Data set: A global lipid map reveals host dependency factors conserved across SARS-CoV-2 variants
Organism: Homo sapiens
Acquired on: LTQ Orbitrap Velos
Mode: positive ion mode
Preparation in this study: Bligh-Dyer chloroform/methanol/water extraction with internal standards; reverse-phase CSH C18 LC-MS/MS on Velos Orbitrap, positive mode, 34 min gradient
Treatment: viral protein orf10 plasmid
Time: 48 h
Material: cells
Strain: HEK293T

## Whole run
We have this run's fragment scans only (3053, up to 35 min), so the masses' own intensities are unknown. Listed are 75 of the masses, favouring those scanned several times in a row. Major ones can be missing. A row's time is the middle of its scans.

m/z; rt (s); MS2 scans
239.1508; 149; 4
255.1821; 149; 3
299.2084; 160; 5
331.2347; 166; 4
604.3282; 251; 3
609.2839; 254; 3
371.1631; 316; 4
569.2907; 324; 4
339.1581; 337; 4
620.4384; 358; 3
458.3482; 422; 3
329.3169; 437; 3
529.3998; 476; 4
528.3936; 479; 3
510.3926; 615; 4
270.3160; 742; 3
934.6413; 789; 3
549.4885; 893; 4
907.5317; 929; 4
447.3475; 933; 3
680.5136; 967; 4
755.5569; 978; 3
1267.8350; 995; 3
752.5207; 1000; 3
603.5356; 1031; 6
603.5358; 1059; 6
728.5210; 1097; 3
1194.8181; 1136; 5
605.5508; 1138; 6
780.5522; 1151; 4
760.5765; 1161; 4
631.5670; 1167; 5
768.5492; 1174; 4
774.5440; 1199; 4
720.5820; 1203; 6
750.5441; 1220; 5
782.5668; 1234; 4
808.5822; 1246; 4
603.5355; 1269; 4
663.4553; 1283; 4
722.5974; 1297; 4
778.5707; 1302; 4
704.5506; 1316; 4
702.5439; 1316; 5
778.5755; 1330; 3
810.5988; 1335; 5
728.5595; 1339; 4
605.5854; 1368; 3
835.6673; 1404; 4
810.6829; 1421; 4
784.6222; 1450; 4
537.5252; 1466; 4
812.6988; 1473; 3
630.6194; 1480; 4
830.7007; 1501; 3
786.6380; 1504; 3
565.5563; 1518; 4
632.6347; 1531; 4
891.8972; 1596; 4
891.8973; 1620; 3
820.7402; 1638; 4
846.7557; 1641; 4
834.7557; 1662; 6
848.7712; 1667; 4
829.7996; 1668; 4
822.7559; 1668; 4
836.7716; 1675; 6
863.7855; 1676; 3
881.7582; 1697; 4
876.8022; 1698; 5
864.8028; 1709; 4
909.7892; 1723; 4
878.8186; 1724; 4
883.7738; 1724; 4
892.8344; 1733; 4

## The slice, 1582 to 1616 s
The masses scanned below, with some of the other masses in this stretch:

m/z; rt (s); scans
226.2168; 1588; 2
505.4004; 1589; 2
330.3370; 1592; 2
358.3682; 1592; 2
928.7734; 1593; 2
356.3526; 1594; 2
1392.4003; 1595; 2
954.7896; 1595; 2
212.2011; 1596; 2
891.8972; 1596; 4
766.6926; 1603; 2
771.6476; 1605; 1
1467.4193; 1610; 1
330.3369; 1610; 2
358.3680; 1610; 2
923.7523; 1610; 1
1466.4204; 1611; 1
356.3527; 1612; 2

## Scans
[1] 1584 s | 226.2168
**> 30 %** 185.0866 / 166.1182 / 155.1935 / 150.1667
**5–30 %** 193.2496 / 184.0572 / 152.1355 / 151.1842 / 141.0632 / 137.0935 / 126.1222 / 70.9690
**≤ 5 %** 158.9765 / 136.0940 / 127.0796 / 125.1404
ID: Tentative composition C14H28NO+. A better scan would help confirm this. Much of the strong signal is not assigned to this ion.

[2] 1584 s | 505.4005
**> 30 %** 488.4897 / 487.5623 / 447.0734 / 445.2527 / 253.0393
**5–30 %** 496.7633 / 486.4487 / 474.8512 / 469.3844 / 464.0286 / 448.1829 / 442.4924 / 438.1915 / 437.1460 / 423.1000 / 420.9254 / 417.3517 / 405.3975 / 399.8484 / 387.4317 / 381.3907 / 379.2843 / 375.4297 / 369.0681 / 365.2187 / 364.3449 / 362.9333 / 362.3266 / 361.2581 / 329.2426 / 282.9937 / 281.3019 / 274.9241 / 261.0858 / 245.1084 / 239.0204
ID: Tentative composition C30H53N2O4+. A better scan would help confirm this. Much of the strong signal is not assigned to this ion.

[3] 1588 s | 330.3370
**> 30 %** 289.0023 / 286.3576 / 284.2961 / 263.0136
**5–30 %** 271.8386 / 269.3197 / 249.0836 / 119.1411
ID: Mass differences fit C2H6O to 284.2961. Assigned product ions: 284.2961 C18H38NO+, 269.3197 C19H41+. Likely formula C20H43NO2 ([M+H]+, ion C20H44NO2+). Much of the strong signal is not assigned to this ion.

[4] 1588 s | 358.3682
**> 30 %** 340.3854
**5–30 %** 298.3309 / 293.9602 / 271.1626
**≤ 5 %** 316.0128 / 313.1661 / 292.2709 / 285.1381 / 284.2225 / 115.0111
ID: Tentative composition C22H48NO2+.

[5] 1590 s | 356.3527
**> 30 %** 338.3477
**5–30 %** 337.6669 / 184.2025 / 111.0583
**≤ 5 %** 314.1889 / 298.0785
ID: Tentative composition C22H46NO2+. Much of the strong signal is not assigned to this ion.

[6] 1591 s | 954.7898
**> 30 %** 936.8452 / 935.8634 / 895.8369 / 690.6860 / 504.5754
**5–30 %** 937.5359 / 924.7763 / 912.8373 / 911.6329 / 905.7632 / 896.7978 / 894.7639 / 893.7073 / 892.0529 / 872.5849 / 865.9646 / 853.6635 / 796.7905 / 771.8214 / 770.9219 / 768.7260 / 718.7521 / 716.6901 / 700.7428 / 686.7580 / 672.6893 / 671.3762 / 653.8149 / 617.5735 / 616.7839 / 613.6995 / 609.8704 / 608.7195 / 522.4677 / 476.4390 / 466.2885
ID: Tentative composition C56H109NO8P+. This ion alone may not settle the call.

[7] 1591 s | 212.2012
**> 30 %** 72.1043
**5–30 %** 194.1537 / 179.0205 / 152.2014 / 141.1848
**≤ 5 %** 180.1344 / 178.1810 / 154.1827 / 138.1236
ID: Tentative composition C13H26NO+. A better scan would help confirm this. Much of the strong signal is not assigned to this ion.

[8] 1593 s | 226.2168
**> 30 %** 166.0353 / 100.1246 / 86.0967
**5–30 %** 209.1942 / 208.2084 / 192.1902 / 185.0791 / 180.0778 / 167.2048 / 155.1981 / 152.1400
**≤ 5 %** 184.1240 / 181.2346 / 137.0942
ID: The ion is C14H28NO+.

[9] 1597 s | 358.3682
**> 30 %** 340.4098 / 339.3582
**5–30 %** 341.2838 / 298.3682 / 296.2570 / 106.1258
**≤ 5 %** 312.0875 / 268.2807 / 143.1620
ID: Tentative composition C22H48NO2+.

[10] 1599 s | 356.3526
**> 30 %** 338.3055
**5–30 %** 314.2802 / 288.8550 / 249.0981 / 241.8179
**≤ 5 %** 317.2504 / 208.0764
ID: The ion is C22H46NO2+. Much of the strong signal is not assigned to this ion.

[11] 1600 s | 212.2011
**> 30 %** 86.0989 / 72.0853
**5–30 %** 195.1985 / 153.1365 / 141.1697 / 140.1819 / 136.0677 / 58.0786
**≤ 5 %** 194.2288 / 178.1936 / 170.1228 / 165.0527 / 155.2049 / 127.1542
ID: Tentative composition C13H26NO+. Much of the strong signal is not assigned to this ion.

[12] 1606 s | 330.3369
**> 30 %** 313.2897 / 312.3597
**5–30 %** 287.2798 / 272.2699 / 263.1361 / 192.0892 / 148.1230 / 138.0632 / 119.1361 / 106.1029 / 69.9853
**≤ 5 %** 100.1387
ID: Tentative composition C20H44NO2+. Much of the strong signal is not assigned to this ion.

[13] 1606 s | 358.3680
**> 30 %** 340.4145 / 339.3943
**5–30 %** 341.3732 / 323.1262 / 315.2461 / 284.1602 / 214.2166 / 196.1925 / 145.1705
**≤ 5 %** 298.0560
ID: Tentative composition C22H48NO2+. Much of the strong signal is not assigned to this ion.

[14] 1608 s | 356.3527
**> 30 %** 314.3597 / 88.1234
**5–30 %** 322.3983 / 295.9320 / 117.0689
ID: The ion is C22H46NO2+.

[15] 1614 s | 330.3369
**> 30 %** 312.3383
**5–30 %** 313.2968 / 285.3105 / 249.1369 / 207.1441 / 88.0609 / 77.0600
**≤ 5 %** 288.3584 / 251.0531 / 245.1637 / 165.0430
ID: The ion is C20H44NO2+. Much of the strong signal is not assigned to this ion.

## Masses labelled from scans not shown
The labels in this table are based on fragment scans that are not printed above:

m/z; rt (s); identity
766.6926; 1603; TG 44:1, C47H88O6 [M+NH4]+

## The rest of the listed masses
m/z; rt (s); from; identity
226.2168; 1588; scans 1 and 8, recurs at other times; tentatively C14H28NO+ (the spectrum may be mixed) (perhaps background, or a peak's tail)
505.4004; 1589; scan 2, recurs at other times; tentatively C30H53N2O4+ (the spectrum may be mixed) (perhaps background, or a peak's tail)
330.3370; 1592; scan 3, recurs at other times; probably C20H43NO2 [M+H]+ (the spectrum may be mixed) (perhaps background, or a peak's tail)
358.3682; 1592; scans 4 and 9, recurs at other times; tentatively C22H48NO2+ (perhaps background, or a peak's tail)
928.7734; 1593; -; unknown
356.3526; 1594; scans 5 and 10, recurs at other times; tentatively C22H46NO2+ (the spectrum may be mixed) (perhaps background, or a peak's tail)
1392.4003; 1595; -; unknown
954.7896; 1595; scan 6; tentatively C56H109NO8P+
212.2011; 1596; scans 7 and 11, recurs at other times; tentatively C13H26NO+ (the spectrum may be mixed) (perhaps background, or a peak's tail)
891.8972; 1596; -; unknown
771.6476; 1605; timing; probably [M+Na]+ of the molecule that gives 766.6926 (TG 44:1)
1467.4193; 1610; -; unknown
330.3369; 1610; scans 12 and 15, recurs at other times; tentatively C20H44NO2+ (the spectrum may be mixed) (perhaps background, or a peak's tail)
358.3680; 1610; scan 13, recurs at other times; tentatively C22H48NO2+ (the spectrum may be mixed) (perhaps background, or a peak's tail)
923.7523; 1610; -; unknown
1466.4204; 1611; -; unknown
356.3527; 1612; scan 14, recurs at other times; probably C22H46NO2+ (perhaps background, or a peak's tail)

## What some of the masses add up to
- At 1603 s, 2 masses probably come from one molecule, TG 44:1 (C47H88O6): 766.6926 [M+NH4]+ and 771.6476 [M+Na]+.